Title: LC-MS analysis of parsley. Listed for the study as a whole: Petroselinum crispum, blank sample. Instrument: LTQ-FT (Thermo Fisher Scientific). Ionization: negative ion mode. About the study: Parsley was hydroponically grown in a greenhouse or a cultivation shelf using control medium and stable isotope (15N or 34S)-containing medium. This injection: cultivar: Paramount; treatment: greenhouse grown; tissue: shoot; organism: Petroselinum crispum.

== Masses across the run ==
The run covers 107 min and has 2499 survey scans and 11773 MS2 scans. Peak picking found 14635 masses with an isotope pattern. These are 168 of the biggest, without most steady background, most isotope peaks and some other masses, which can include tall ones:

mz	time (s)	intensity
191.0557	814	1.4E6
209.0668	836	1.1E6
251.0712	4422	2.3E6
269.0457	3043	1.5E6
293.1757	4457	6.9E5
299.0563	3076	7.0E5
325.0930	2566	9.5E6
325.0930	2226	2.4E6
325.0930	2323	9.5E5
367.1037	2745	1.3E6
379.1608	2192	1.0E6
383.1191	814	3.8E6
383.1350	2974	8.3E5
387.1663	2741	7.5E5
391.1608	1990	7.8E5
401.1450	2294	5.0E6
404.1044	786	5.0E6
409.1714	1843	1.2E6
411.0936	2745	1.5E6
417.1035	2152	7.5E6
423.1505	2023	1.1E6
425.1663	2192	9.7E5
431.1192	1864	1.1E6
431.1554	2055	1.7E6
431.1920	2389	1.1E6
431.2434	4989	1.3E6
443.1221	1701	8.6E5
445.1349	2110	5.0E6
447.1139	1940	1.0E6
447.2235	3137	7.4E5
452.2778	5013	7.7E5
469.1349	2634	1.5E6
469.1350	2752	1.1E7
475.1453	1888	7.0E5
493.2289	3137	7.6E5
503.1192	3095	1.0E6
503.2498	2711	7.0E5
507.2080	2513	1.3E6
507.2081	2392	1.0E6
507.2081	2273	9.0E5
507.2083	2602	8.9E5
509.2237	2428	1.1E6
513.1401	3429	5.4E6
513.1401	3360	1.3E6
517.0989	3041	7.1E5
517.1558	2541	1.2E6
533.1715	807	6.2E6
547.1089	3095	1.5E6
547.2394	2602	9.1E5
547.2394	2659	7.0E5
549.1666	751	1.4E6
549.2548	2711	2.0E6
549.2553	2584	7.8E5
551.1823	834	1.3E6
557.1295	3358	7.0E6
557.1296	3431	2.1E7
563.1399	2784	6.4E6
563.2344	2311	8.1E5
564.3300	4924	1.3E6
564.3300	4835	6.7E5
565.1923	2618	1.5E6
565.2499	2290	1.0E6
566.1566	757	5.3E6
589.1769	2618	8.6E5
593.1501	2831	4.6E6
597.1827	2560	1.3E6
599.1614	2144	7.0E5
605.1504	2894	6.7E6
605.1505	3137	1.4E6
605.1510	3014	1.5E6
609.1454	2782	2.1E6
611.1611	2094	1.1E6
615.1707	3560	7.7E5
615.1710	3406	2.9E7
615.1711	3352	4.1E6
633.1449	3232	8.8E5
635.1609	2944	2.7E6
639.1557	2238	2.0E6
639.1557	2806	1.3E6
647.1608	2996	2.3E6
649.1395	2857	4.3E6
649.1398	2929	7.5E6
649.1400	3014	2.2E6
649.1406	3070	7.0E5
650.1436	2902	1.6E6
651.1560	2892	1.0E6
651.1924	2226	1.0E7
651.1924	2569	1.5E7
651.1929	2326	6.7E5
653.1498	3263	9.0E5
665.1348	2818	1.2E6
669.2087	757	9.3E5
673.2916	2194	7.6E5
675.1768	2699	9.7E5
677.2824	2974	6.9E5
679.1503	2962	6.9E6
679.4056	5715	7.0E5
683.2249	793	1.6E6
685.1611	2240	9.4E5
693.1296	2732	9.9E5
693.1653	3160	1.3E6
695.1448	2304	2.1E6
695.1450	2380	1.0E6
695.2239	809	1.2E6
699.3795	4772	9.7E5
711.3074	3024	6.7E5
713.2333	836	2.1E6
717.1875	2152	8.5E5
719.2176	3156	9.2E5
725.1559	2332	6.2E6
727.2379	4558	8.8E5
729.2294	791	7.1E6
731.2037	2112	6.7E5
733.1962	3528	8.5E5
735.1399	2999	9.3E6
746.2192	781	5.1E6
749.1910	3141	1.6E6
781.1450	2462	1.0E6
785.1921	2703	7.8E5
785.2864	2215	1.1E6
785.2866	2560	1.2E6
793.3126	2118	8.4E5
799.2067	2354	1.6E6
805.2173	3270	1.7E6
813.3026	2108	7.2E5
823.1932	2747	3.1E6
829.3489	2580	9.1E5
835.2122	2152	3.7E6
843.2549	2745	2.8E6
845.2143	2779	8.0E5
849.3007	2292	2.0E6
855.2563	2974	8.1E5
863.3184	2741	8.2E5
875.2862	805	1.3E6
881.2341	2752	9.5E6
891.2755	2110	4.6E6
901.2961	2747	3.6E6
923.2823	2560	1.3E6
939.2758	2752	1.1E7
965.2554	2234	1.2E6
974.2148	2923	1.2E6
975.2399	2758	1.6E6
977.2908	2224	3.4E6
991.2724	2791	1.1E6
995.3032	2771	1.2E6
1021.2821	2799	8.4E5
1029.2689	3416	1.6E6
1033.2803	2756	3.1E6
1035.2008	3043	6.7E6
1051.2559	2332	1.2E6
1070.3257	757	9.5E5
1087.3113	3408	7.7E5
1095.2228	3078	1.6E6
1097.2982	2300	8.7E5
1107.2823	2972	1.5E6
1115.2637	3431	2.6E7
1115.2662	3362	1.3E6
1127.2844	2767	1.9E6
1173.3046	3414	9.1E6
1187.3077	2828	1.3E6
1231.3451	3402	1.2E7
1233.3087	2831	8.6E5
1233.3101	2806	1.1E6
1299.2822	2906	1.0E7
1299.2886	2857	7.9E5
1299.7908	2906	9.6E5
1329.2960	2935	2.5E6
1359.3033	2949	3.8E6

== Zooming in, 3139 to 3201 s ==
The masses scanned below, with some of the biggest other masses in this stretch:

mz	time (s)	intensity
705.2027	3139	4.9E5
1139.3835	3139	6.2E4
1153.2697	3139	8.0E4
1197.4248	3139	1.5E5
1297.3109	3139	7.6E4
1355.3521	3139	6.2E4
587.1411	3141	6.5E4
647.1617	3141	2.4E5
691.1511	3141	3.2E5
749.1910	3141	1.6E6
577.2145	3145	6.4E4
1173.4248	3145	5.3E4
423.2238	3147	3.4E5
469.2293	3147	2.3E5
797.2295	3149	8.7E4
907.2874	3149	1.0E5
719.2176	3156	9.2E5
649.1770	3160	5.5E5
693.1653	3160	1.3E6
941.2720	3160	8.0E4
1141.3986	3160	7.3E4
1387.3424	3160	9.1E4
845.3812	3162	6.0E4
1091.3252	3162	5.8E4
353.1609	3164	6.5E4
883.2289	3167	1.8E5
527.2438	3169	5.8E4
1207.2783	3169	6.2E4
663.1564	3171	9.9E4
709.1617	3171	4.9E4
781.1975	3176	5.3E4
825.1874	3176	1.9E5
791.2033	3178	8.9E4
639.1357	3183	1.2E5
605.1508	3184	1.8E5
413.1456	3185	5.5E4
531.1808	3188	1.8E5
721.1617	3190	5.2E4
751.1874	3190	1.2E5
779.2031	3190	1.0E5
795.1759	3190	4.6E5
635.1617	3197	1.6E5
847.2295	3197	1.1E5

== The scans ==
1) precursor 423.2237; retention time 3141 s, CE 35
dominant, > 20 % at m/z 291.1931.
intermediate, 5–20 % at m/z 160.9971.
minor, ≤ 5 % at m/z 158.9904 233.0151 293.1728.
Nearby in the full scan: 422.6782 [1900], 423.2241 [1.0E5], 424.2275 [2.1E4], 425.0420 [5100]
Ion formula C19H35O10-; adduct and structure open. A better scan would help confirm this. Much of the strong signal is not assigned to this ion.

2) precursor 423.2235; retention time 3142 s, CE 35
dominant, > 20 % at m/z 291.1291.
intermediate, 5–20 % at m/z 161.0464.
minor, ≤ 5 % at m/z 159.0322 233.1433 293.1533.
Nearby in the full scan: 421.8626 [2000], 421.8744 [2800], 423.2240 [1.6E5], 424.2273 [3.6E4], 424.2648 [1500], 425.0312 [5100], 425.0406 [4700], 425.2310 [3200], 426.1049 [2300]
Ion formula C19H35O10-; adduct and structure open. A better scan would help confirm this.

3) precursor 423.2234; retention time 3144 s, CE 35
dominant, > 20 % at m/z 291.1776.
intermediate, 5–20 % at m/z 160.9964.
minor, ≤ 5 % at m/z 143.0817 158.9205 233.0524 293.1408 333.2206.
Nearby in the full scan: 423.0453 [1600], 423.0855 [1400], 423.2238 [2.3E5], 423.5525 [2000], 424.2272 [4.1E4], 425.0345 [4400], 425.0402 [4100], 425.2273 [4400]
Ion formula C19H35O10-; adduct and structure open. A better scan would help confirm this. Much of the strong signal is not assigned to this ion.

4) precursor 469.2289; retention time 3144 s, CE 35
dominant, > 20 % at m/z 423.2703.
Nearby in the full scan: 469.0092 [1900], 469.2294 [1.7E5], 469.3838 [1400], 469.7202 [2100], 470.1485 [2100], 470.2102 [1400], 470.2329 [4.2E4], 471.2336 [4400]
Ion formula C20H37O12-; adduct and structure open. This ion alone may not settle the call. Much of the strong signal is not assigned to this ion.

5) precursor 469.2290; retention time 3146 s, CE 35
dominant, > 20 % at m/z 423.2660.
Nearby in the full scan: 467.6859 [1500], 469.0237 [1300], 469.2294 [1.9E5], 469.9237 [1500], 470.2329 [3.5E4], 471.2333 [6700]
Ion formula C20H37O12-; adduct and structure open. This ion alone may not settle the call. Much of the strong signal is not assigned to this ion.

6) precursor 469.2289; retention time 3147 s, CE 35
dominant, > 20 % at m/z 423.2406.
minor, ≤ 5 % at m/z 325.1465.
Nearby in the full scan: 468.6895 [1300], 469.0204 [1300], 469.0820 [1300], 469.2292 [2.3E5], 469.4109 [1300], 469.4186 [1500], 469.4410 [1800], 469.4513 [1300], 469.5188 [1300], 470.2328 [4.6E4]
Ion formula C20H37O12-; adduct and structure open. This ion alone may not settle the call. Much of the strong signal is not assigned to this ion.

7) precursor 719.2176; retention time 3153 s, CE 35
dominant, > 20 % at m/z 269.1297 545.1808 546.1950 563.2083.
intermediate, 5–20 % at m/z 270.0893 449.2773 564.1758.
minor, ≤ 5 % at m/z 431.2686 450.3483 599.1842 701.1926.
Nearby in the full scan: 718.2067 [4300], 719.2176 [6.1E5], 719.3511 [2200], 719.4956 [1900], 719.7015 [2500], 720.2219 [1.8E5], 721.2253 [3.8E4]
Candidate ion formulas, none certain: C28H40N4O16P- 0.19. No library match.

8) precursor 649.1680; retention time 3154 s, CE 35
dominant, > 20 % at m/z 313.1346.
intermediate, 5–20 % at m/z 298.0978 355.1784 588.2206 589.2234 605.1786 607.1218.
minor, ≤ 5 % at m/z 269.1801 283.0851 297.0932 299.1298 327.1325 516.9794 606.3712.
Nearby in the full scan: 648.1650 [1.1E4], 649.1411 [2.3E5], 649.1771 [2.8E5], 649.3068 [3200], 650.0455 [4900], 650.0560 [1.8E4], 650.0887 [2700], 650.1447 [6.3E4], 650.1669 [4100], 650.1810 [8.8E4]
Mass differences fit C3H6 to 607.1218, CO2 to 605.1786. No formula scored well. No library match.

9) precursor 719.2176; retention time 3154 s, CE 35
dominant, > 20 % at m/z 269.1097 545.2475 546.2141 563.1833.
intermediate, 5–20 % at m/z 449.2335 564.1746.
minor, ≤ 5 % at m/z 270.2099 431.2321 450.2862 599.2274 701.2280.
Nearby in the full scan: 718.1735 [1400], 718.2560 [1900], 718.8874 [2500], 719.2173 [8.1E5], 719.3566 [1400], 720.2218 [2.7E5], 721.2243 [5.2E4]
Candidate ion formulas, none certain: C28H40N4O16P- 0.12. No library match.

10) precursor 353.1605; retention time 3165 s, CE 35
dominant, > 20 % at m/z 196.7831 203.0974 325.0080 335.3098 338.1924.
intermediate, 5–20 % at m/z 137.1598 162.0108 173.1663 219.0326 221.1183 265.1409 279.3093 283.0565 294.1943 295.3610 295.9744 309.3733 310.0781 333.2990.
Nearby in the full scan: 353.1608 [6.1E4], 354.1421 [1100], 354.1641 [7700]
Mass differences fit C5H8O4 to 221.1183. No formula scored well. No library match.

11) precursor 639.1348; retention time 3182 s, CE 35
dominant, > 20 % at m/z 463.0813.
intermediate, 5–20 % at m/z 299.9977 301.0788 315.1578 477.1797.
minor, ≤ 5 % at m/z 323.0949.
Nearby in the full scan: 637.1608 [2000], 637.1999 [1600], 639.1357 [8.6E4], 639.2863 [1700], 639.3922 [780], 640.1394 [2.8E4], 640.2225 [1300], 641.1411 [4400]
Ion formula probably C31H27O15-. Confidence 0.54.
Fragment ions:
463.0813 C28H15O7-

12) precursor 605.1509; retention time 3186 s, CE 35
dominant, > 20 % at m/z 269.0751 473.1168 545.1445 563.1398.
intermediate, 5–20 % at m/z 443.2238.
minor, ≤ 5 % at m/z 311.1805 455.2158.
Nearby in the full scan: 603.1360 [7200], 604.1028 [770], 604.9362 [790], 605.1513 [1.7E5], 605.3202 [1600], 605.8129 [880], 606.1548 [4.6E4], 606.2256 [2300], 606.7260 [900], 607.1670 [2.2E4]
Ion formula probably C28H29O15-. A better scan would help confirm this. Much of the strong signal is not assigned to this ion.

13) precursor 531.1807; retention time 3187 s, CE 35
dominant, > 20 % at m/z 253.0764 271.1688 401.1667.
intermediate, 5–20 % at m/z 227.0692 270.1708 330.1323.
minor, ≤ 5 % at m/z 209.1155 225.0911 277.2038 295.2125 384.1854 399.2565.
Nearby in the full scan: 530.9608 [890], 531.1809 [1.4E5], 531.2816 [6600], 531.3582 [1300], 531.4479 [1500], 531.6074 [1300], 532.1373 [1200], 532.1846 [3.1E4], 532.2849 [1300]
No formula scored well. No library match.

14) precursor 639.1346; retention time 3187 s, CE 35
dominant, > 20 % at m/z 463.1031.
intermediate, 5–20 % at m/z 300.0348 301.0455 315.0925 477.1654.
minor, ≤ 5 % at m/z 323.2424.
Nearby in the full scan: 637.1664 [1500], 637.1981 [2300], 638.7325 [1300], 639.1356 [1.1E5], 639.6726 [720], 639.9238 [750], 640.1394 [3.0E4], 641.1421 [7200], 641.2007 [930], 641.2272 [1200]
Ion formula probably C31H27O15-. Confidence 0.65.
Fragment ions:
463.1031 C25H19O9-

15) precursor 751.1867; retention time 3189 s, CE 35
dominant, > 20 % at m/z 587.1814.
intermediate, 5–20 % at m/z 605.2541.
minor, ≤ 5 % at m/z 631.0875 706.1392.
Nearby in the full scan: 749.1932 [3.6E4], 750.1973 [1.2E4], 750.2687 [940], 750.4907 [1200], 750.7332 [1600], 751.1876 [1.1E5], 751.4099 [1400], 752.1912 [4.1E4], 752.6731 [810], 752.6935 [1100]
Ion formula C37H35O17-; adduct and structure open. A better scan would help confirm this.

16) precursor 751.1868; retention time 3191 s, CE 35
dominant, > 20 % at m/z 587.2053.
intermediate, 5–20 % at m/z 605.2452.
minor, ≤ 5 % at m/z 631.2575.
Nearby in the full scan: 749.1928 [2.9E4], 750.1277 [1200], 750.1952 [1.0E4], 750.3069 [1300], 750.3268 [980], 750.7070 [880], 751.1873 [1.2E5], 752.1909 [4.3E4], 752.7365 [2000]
Ion formula C37H35O17-; adduct and structure open. A better scan would help confirm this. Much of the strong signal is not assigned to this ion.

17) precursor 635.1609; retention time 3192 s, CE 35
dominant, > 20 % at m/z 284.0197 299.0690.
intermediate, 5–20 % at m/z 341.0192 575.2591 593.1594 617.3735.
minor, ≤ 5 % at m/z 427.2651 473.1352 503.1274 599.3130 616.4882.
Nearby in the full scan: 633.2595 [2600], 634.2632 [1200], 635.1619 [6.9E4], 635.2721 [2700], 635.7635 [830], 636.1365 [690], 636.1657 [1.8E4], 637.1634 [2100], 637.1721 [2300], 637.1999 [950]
Ion formula probably C29H31O16-. A better scan would help confirm this.

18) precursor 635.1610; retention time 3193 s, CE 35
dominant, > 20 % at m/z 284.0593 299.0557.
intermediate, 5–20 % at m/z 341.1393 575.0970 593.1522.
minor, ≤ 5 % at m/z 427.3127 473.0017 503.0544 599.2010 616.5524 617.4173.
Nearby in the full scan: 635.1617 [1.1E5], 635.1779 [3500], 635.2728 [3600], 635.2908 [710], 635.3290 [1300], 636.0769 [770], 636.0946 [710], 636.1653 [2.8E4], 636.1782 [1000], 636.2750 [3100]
Ion formula probably C29H31O16-. A better scan would help confirm this. Confidence 0.90.
Fragment ions:
299.0557 C16H11O6-
341.1393 C20H21O5-
593.1522 C27H29O15- (loss of C2H2O)
Chance of each structure:
Monoxerutin, CC1OC(OCC2OC(Oc3c(-c4ccc(O)c(O)c4)oc4cc(OCCO)cc(O)c4c3=O)C(O)C(O)C2O)C(O)C(O)C1O as [M-H-H2O]- (0.09)
Multiflorin A, CC(=O)OCC1OC(OC2C(C)OC(Oc3c(-c4ccc(O)cc4)oc4cc(O)cc(O)c4c3=O)C(O)C2O)C(O)C(O)C1O as [M-H]- (0.03)
not listed (0.88)

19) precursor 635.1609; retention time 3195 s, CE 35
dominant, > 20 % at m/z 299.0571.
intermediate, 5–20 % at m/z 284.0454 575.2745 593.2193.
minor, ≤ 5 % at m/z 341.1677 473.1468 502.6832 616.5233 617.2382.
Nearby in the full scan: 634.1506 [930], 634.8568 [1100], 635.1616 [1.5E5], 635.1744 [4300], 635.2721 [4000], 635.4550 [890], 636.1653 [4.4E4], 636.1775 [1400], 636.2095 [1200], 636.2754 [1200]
Ion formula C29H31O16-; adduct and structure open. Confidence 0.96.
Fragment ions:
299.0571 C16H11O6-

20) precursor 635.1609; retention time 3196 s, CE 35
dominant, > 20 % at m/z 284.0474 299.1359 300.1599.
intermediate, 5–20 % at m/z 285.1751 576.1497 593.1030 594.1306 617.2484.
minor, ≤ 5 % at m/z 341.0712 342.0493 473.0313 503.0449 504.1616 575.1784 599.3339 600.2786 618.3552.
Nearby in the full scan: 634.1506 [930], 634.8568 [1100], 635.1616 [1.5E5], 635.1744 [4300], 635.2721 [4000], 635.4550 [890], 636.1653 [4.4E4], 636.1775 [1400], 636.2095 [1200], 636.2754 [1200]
Ion formula C29H31O16-; adduct and structure open. A better scan would help confirm this.

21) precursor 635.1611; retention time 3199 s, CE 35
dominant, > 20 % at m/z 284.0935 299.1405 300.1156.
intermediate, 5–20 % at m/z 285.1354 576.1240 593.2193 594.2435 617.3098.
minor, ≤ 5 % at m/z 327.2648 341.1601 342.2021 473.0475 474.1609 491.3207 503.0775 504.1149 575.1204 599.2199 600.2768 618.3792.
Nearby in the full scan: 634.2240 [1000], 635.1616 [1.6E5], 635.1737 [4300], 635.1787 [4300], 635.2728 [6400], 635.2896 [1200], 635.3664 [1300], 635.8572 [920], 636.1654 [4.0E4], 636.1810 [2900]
Ion formula probably C29H31O16-. A better scan would help confirm this. Much of the strong signal is not assigned to this ion.

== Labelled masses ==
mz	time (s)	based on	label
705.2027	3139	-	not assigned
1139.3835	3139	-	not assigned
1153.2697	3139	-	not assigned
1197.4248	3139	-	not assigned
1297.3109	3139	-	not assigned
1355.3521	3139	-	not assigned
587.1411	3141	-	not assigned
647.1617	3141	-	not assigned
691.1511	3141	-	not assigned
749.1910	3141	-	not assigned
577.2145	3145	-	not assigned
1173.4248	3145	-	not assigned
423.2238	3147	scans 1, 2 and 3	probably C19H35O10- (the spectrum may be mixed)
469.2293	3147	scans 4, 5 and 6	probably C20H37O12- (the spectrum may be mixed)
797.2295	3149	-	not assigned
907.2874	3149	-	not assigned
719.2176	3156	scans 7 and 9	not assigned
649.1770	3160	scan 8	not assigned
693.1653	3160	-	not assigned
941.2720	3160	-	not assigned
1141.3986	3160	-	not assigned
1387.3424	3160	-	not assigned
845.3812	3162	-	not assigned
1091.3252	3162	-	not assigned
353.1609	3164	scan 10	not assigned
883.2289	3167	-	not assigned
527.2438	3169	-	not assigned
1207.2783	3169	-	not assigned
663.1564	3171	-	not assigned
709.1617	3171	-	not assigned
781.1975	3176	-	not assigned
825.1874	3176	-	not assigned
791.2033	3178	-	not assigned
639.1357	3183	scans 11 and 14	tentatively C31H27O15-
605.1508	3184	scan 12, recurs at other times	tentatively C28H29O15- (the spectrum may be mixed) (perhaps background, or a peak's tail)
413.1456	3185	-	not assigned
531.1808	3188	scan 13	not assigned
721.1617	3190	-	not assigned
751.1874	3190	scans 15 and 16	probably C37H35O17-
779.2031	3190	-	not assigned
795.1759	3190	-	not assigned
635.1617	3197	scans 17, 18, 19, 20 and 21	tentatively C29H31O16-
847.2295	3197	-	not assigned